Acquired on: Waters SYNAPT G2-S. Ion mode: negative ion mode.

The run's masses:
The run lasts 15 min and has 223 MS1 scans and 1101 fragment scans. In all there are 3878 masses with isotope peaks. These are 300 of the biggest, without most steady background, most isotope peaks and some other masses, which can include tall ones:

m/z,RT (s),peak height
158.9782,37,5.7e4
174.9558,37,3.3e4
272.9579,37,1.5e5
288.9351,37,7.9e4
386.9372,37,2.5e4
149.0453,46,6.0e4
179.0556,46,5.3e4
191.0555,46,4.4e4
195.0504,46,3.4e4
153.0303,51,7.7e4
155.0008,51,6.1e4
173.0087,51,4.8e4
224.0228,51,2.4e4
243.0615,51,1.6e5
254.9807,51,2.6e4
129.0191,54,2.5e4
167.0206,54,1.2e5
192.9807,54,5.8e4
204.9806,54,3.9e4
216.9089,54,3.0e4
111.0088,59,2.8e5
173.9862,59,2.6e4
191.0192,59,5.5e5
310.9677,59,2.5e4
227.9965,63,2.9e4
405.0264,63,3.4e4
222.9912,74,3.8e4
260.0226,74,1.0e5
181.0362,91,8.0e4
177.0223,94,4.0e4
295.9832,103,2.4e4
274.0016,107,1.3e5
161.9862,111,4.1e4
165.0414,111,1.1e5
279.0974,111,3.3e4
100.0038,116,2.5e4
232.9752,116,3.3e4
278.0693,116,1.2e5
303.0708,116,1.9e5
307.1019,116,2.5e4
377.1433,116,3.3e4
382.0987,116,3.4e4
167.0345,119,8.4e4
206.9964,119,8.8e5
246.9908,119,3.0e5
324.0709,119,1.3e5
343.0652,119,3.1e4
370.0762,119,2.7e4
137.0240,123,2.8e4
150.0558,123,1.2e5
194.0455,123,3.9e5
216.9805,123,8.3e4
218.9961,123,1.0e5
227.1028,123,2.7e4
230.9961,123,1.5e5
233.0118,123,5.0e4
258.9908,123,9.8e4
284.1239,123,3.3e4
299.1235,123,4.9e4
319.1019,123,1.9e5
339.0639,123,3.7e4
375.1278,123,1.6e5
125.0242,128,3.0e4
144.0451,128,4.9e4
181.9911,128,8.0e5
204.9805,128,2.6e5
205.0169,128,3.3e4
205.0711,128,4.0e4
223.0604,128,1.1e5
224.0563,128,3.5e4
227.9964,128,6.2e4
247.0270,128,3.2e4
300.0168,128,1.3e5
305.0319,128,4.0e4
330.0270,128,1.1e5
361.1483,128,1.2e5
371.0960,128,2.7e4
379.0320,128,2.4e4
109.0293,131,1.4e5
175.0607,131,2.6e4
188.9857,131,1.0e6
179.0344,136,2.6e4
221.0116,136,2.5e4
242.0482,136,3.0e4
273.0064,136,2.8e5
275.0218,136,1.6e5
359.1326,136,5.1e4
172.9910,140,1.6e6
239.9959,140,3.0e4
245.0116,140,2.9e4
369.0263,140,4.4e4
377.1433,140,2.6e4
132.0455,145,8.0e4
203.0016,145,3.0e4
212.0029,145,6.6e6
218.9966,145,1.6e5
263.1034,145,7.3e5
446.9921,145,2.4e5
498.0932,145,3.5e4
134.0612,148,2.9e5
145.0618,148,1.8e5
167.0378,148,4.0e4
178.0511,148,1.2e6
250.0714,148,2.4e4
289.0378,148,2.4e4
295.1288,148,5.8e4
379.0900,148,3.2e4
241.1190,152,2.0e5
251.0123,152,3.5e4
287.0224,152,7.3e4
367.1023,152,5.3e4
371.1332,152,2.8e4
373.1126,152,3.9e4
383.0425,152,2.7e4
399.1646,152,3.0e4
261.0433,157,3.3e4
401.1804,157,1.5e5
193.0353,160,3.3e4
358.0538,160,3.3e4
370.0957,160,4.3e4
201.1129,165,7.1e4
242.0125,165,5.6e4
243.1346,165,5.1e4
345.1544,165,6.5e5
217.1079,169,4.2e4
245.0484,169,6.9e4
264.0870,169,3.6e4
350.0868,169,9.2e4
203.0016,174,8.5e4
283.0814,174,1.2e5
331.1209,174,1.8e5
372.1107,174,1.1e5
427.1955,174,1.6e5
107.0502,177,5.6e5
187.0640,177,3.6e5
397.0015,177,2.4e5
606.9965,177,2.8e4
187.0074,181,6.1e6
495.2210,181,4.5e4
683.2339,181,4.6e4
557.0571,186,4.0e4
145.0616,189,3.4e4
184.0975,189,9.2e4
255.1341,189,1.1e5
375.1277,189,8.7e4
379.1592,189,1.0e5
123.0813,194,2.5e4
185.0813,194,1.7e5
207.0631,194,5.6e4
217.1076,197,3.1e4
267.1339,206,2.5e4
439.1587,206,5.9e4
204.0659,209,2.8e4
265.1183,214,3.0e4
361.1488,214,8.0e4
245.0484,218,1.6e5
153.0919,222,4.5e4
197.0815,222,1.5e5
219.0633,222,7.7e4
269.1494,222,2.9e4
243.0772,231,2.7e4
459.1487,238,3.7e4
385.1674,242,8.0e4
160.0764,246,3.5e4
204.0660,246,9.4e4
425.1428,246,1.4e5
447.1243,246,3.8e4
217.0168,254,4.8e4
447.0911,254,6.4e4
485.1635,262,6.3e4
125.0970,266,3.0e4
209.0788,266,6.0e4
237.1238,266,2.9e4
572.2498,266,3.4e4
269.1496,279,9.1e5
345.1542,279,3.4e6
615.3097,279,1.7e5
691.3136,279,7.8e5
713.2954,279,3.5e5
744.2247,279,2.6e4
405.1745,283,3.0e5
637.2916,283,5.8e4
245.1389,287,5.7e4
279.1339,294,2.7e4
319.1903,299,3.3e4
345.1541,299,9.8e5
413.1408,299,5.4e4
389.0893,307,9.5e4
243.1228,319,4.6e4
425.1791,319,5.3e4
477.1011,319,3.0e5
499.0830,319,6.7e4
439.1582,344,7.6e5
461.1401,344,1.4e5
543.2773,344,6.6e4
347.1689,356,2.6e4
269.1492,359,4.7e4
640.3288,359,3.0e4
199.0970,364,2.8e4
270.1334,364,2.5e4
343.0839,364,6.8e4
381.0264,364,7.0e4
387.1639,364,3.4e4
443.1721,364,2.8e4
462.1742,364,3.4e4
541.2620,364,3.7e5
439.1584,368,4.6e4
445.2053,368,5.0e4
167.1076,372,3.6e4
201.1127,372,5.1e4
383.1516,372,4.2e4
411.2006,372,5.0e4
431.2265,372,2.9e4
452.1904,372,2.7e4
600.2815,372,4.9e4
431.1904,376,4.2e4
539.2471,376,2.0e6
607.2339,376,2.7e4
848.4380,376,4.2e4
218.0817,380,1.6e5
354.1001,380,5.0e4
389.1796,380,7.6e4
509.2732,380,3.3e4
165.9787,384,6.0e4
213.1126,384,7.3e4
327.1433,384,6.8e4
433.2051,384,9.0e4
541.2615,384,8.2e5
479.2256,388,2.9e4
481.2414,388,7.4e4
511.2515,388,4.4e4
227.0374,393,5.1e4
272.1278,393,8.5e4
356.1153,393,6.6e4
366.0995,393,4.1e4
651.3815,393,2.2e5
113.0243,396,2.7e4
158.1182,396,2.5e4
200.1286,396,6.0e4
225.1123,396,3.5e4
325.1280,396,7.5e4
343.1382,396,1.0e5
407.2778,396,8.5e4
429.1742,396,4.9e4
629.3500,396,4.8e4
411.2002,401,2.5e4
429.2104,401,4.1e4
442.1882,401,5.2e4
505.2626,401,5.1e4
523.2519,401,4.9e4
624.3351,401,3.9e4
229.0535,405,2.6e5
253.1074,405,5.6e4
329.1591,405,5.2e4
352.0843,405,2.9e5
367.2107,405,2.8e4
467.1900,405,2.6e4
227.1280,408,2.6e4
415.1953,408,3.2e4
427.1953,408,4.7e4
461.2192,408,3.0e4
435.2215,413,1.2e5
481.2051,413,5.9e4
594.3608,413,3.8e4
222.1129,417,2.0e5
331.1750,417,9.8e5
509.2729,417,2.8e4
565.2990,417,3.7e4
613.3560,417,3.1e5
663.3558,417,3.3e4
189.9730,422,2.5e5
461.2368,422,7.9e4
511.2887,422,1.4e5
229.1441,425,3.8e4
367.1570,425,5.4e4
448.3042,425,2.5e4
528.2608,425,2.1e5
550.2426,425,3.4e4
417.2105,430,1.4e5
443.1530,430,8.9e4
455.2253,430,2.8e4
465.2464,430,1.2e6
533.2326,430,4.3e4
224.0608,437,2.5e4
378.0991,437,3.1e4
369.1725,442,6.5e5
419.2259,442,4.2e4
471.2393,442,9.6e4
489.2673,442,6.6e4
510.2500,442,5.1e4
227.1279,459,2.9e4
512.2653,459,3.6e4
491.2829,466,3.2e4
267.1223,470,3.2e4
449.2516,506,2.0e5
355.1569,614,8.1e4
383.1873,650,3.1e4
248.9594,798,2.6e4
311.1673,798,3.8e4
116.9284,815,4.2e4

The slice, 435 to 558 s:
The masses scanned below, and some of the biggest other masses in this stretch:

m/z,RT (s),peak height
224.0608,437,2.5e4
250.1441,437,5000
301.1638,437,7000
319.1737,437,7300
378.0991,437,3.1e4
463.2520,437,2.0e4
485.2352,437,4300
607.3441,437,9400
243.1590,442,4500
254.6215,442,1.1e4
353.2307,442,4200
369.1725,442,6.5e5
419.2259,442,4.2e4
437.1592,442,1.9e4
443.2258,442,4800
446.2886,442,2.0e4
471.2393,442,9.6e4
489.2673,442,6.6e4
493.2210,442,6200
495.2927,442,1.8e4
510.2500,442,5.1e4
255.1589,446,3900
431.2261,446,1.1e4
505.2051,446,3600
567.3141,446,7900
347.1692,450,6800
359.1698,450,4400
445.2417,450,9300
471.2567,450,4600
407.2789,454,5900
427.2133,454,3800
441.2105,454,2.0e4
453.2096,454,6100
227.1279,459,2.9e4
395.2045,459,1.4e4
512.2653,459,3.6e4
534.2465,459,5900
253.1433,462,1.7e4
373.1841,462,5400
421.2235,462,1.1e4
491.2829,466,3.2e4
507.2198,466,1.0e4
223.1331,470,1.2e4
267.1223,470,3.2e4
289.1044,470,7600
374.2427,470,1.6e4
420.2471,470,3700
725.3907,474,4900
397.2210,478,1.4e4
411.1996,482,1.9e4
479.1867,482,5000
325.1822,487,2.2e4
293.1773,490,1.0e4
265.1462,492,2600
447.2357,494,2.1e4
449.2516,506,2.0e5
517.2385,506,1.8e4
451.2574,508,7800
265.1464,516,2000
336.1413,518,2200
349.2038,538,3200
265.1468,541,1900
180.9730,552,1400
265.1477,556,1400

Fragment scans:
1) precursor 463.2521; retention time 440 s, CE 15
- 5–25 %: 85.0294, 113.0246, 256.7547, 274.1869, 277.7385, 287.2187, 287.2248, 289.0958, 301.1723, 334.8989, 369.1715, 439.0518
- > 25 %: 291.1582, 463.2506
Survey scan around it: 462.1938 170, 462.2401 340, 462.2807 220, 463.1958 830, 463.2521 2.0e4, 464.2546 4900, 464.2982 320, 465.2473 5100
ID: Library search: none. Formula: undetermined. Mass differences fit C6H8O6 to 287.2187.

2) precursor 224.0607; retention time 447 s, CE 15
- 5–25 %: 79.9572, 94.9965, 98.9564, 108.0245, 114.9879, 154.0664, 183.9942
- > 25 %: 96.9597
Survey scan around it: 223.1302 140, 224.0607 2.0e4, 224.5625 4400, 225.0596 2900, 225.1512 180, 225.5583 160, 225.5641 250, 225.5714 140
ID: Reads as multiply charged ion. This ion alone may not settle the call. Estimated probability 0.90.

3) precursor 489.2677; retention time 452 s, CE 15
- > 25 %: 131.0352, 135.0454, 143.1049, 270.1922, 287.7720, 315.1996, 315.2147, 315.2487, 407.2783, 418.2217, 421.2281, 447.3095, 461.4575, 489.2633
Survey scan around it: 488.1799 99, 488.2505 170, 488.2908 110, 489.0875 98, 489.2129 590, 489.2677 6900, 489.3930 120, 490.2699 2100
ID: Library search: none. Formula: undetermined.

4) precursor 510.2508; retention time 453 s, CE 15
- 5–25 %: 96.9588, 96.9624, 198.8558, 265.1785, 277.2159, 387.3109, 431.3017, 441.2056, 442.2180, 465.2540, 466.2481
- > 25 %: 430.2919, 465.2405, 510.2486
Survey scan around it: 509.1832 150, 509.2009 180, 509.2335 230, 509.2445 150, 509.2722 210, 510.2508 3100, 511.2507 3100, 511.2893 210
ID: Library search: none. Formula: undetermined. Mass differences fit SO3 to 430.2919.

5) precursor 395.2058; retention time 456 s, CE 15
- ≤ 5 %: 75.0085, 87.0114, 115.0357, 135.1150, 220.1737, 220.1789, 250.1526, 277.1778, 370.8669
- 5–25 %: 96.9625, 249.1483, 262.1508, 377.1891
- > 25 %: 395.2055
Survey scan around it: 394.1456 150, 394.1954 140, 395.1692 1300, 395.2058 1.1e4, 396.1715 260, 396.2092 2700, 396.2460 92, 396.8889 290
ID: Tentative composition C21H31O7-. A better scan would help confirm this.

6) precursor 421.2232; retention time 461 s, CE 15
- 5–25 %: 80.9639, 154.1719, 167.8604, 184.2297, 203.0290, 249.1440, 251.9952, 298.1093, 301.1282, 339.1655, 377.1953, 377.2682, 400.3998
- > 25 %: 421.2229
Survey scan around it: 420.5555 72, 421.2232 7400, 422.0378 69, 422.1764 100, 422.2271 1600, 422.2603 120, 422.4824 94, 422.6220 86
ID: Tentative composition C23H33O7-.

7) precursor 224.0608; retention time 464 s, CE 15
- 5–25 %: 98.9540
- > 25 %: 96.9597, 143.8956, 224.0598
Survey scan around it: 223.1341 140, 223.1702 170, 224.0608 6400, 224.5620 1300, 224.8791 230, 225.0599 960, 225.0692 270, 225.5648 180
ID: Likely formula C7H15NO5S ([M-H]-, ion C7H14NO5S-). Estimated probability 0.81.
Peak formulas, by exact mass: 96.9597 HO4S-; 224.0598 precursor

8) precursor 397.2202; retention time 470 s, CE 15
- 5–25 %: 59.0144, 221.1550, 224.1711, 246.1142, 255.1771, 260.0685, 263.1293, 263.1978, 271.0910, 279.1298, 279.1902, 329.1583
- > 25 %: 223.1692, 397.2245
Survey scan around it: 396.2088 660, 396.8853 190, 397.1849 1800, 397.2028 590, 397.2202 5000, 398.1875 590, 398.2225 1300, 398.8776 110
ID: Tentative composition C21H33O7-. A better scan would help confirm this. Estimated probability 0.80.
Peak formulas, by exact mass: 59.0144 C2H3O2-; 221.1550 C14H21O2-; 223.1692 C14H23O2-; 255.1771 C18H23O-; 263.1293 C15H19O4-; 329.1583 C16H25O7-; 397.2245 precursor

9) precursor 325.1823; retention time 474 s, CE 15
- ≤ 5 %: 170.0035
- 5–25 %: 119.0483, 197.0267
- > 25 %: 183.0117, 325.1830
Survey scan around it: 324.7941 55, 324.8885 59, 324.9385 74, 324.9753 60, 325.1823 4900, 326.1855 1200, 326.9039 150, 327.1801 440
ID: Likely formula C18H30O3S ([M-H]-, ion C18H29O3S-). Estimated probability 0.93. Class: Benzene and substituted derivatives. A better scan would help confirm this.
Chance of each structure for C18H30O3S [M-H]-: 4-dodecan-3-ylbenzenesulfonic acid, CCCCCCCCCC(CC)c1ccc(S(=O)(=O)O)cc1: 0.16; 4-dodecan-6-ylbenzenesulfonic acid, CCCCCCC(CCCCC)c1ccc(S(=O)(=O)O)cc1: 0.11; 4-dodecan-2-ylbenzenesulfonic acid, CCCCCCCCCCC(C)c1ccc(S(=O)(=O)O)cc1: 0.06; Dodecylbenzenesulfonic acid, CCCCCCCCCCCCc1ccc(S(=O)(=O)O)cc1: 0.05; something else: 0.62
Peak formulas, by exact mass: 183.0117 C8H7O3S-; 197.0267 C9H9O3S-; 325.1830 precursor

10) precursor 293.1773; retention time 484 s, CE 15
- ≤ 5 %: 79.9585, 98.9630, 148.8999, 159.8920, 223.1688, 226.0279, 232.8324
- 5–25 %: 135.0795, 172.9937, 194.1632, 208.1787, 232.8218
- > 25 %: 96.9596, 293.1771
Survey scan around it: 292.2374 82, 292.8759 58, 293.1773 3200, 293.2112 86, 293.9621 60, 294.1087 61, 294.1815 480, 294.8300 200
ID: Composition C14H29O4S-; not identified further. A better scan would help confirm this.

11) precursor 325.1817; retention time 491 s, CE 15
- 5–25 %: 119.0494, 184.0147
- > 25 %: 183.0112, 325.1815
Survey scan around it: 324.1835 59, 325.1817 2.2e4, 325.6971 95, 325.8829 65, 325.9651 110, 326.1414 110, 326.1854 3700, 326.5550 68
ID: Likely formula C18H30O3S ([M-H]-, ion C18H29O3S-). Estimated probability 0.99. Class: Benzene and substituted derivatives.
Chance of each structure for C18H30O3S [M-H]-: 4-dodecan-6-ylbenzenesulfonic acid, CCCCCCC(CCCCC)c1ccc(S(=O)(=O)O)cc1: 0.24; 4-dodecan-3-ylbenzenesulfonic acid, CCCCCCCCCC(CC)c1ccc(S(=O)(=O)O)cc1: 0.13; 4-dodecan-5-ylbenzenesulfonic acid, CCCCCCCC(CCCC)c1ccc(S(=O)(=O)O)cc1: 0.11; Dodecylbenzenesulfonic acid, CCCCCCCCCCCCc1ccc(S(=O)(=O)O)cc1: 0.05; 4-dodecan-4-ylbenzenesulfonic acid, CCCCCCCCC(CCC)c1ccc(S(=O)(=O)O)cc1: 0.04; something else: 0.43
Peak formulas, by exact mass: 119.0494 C8H7O-; 183.0112 C8H7O3S-; 325.1815 precursor

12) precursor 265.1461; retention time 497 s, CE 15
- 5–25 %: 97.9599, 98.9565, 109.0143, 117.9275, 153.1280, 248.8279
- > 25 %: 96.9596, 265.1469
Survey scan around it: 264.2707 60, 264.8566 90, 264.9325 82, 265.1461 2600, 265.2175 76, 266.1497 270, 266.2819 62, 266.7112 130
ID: [M-H]- of C12H26O4S; a weak lead is Dodecyl sulfate, CCCCCCCCCCCCOS(=O)(=O)O or something close to it.

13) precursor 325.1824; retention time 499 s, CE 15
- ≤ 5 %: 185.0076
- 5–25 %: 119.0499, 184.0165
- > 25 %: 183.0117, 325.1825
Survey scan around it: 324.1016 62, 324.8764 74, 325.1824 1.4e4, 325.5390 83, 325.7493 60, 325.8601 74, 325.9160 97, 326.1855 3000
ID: Likely formula C18H30O3S ([M-H]-, ion C18H29O3S-). Estimated probability 0.99. Class: Benzene and substituted derivatives.
Chance of each structure for C18H30O3S [M-H]-: 4-dodecan-6-ylbenzenesulfonic acid, CCCCCCC(CCCCC)c1ccc(S(=O)(=O)O)cc1: 0.24; 4-dodecan-3-ylbenzenesulfonic acid, CCCCCCCCCC(CC)c1ccc(S(=O)(=O)O)cc1: 0.13; 4-dodecan-5-ylbenzenesulfonic acid, CCCCCCCC(CCCC)c1ccc(S(=O)(=O)O)cc1: 0.11; Dodecylbenzenesulfonic acid, CCCCCCCCCCCCc1ccc(S(=O)(=O)O)cc1: 0.05; 4-dodecan-4-ylbenzenesulfonic acid, CCCCCCCCC(CCC)c1ccc(S(=O)(=O)O)cc1: 0.04; something else: 0.43
Peak formulas, by exact mass: 119.0499 C8H7O-; 183.0117 C8H7O3S-; 325.1825 precursor

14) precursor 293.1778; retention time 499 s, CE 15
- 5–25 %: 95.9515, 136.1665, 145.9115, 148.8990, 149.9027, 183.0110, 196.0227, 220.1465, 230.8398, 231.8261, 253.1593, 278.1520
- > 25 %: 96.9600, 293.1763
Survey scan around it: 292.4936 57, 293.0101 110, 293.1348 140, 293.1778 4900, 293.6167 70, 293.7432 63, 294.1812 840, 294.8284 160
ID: Composition C14H29O4S-; not identified further. A better scan would help confirm this. Some main peaks are unassigned, so the spectrum may be mixed.

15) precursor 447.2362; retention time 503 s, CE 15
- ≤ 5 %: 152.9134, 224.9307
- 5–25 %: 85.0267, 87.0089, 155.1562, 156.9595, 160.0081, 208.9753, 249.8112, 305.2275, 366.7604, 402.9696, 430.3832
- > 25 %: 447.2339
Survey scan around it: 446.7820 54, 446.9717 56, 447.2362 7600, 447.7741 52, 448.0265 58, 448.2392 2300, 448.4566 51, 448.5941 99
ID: Tentative composition C25H35O7-. A better scan would help confirm this.

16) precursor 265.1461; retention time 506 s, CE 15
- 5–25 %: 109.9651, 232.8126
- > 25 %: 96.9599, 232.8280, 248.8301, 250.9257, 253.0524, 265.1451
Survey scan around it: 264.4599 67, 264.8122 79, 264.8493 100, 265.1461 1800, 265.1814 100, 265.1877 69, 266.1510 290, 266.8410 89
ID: Tentative composition C12H25O4S-. A better scan would help confirm this. Some main peaks are unassigned, so the spectrum may be mixed.

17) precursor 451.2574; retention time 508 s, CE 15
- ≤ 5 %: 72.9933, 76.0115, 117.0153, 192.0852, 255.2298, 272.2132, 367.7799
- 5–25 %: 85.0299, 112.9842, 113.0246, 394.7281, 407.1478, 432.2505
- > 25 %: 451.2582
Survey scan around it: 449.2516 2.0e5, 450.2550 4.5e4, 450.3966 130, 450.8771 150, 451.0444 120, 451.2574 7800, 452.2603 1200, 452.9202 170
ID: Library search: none. Formula: undetermined.

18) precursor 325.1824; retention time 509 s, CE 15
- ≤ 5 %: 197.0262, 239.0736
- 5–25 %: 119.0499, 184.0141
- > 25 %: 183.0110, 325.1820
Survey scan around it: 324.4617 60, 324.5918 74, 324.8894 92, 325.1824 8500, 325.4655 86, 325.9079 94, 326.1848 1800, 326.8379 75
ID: Likely formula C18H30O3S ([M-H]-, ion C18H29O3S-). Estimated probability 0.97. Class: Benzene and substituted derivatives.
Chance of each structure for C18H30O3S [M-H]-: 4-dodecan-6-ylbenzenesulfonic acid, CCCCCCC(CCCCC)c1ccc(S(=O)(=O)O)cc1: 0.24; 4-dodecan-3-ylbenzenesulfonic acid, CCCCCCCCCC(CC)c1ccc(S(=O)(=O)O)cc1: 0.13; 4-dodecan-5-ylbenzenesulfonic acid, CCCCCCCC(CCCC)c1ccc(S(=O)(=O)O)cc1: 0.11; Dodecylbenzenesulfonic acid, CCCCCCCCCCCCc1ccc(S(=O)(=O)O)cc1: 0.05; 4-dodecan-4-ylbenzenesulfonic acid, CCCCCCCCC(CCC)c1ccc(S(=O)(=O)O)cc1: 0.04; something else: 0.43
Peak formulas, by exact mass: 119.0499 C8H7O-; 183.0110 C8H7O3S-; 197.0262 C9H9O3S-; 239.0736 C12H15O3S-; 325.1820 precursor

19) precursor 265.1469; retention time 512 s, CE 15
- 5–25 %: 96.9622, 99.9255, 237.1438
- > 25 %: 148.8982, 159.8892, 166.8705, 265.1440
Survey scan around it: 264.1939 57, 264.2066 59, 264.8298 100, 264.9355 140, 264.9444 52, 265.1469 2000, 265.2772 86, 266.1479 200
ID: Composition C12H25O4S-; not identified further. A better scan would help confirm this. Some main peaks are unassigned, so the spectrum may be mixed.

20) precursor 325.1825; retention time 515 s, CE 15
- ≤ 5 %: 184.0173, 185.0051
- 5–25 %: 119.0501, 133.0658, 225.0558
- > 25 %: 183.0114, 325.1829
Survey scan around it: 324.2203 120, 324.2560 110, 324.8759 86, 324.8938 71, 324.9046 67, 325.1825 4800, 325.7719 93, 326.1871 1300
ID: Reads as iron adduct ion (FeC12H33N2O4-). Estimated probability 0.54.

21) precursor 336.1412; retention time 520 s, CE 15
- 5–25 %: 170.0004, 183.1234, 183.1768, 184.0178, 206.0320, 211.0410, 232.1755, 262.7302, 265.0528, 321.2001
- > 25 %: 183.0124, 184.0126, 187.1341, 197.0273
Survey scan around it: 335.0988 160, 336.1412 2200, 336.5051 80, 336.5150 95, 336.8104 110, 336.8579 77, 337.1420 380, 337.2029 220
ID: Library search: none. Tentative formulas, best first: C14H27NO4PS- 0.23.

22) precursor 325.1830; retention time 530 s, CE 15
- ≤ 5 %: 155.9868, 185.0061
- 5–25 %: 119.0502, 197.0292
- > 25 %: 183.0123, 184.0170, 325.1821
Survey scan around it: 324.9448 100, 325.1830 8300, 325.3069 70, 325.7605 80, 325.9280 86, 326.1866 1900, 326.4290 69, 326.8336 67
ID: Likely formula C18H30O3S ([M-H]-, ion C18H29O3S-). Estimated probability 0.84. Class: Benzene and substituted derivatives. A better scan would help confirm this.
Chance of each structure for C18H30O3S [M-H]-: Dodecylbenzenesulfonic acid, CCCCCCCCCCCCc1ccc(S(=O)(=O)O)cc1: 0.09; 4-dodecan-3-ylbenzenesulfonic acid, CCCCCCCCCC(CC)c1ccc(S(=O)(=O)O)cc1: 0.04; something else: 0.87
Peak formulas, by exact mass: 119.0502 C8H7O-; 183.0123 C8H7O3S-; 197.0292 C9H9O3S-; 325.1821 precursor

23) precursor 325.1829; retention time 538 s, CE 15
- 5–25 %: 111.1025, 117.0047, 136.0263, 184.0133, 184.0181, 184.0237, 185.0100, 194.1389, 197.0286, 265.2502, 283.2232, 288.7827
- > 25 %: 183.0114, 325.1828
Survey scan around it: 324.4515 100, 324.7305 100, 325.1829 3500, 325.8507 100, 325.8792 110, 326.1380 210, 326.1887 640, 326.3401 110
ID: Likely formula C18H30O3S ([M-H]-, ion C18H29O3S-). Estimated probability 0.85. Class: Benzene and substituted derivatives.
Chance of each structure for C18H30O3S [M-H]-: Dodecylbenzenesulfonic acid, CCCCCCCCCCCCc1ccc(S(=O)(=O)O)cc1: 0.25; 4-dodecan-3-ylbenzenesulfonic acid, CCCCCCCCCC(CC)c1ccc(S(=O)(=O)O)cc1: 0.09; something else: 0.66
Peak formulas, by exact mass: 183.0114 C8H7O3S-; 197.0286 C9H9O3S-; 325.1828 precursor

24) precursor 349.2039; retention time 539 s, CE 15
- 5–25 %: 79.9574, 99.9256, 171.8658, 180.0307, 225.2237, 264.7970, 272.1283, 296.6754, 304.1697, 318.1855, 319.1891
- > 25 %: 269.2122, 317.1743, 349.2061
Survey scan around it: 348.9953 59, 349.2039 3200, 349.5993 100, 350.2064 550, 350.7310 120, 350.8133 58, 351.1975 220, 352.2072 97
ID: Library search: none. Tentative formulas, best first: C20H29O5- 0.14.

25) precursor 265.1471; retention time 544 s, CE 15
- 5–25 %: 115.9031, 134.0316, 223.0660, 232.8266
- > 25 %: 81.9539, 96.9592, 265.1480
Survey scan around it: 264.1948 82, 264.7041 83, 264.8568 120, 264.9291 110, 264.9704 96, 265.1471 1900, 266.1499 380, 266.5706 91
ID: Tentative composition C12H25O4S-.

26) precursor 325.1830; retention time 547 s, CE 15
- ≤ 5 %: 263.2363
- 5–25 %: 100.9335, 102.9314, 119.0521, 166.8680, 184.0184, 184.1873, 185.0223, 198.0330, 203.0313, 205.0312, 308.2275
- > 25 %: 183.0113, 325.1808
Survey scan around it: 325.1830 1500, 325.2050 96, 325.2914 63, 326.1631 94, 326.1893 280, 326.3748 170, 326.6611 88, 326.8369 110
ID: Likely formula C18H30O3S ([M-H]-, ion C18H29O3S-). Estimated probability 0.89. Class: Benzene and substituted derivatives. A better scan would help confirm this.
Peak formulas, by exact mass: 119.0521 C5H11OS-; 183.0113 C8H7O3S-; 325.1808 precursor

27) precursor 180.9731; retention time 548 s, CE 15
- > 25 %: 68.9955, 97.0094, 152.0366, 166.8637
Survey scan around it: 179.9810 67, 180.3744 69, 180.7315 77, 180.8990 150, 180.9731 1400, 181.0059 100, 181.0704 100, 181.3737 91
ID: Tentative composition C3HF3NaO4-. This ion alone may not settle the call. Some main peaks are unassigned, so the spectrum may be mixed. The spectrum may be mixed.

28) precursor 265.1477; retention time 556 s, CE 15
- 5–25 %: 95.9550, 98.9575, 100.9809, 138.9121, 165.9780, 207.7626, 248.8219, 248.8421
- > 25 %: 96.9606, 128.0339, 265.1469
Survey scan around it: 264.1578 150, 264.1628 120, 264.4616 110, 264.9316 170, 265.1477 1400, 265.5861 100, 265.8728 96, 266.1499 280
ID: [M-H]- of C12H26O4S; a weak lead is Dodecyl sulfate, CCCCCCCCCCCCOS(=O)(=O)O or something close to it. Some main peaks are unassigned, so the spectrum may be mixed.

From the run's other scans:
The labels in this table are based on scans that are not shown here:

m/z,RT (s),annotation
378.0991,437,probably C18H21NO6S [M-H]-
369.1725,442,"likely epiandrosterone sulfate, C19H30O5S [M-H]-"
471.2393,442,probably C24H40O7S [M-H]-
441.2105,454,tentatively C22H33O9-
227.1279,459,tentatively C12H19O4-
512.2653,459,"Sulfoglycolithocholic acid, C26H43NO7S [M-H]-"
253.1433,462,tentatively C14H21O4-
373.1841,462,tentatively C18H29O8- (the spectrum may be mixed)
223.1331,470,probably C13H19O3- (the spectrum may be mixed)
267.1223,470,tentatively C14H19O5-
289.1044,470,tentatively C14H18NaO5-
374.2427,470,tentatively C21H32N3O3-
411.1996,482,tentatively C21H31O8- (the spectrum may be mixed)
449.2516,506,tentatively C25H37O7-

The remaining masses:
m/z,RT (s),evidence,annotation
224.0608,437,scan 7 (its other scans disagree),probably C7H15NO5S [M-H]-
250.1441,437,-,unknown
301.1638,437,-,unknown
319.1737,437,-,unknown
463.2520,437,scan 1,unknown
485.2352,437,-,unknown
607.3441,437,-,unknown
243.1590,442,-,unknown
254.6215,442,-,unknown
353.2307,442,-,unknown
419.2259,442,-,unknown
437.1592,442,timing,probably [M-H+HCOONa]- of the molecule that gives 369.1725 (likely epiandrosterone sulfate)
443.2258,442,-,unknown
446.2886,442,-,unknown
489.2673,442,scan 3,unknown
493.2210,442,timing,probably [M+Na-2H]- of the molecule that gives 471.2393 (C24H40O7S)
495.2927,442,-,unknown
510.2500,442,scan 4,unknown
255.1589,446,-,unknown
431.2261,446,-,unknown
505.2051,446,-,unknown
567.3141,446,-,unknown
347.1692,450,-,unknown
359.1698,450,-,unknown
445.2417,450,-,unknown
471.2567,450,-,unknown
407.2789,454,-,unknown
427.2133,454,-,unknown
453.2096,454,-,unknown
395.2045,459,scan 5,tentatively C21H31O7-
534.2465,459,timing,probably [M+Na-2H]- of the molecule that gives 512.2653 (Sulfoglycolithocholic acid)
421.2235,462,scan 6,tentatively C23H33O7-
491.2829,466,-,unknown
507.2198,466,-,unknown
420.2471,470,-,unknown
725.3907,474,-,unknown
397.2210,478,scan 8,tentatively C21H33O7-
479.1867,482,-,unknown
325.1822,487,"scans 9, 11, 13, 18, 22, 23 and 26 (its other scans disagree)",probably C18H30O3S [M-H]-
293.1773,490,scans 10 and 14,probably C14H29O4S-
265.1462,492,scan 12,"tentatively Dodecyl sulfate or an isomer, C12H26O4S [M-H]-, usually a lab contaminant"
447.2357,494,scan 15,tentatively C25H35O7-
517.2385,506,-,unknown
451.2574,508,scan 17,unknown
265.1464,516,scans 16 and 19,tentatively C12H25O4S- (the spectrum may be mixed)
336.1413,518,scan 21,unknown
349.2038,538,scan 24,unknown
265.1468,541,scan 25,tentatively C12H25O4S-
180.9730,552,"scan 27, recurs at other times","tentatively C3HF3NaO4- (the spectrum may be mixed) (perhaps background, or a peak's tail)"
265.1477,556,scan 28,"tentatively Dodecyl sulfate or an isomer, C12H26O4S [M-H]- (the spectrum may be mixed), usually a lab contaminant"

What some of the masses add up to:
- At 442 s, 2 masses probably come from one molecule, likely epiandrosterone sulfate (C19H30O5S): 369.1725 [M-H]- and 437.1592 [M-H+HCOONa]-.
- At 442 s, 2 masses probably come from one molecule, C24H40O7S: 471.2393 [M-H]- and 493.2210 [M+Na-2H]-.
- At 459 s, 2 masses probably come from one molecule, Sulfoglycolithocholic acid (C26H43NO7S): 512.2653 [M-H]- and 534.2465 [M+Na-2H]-.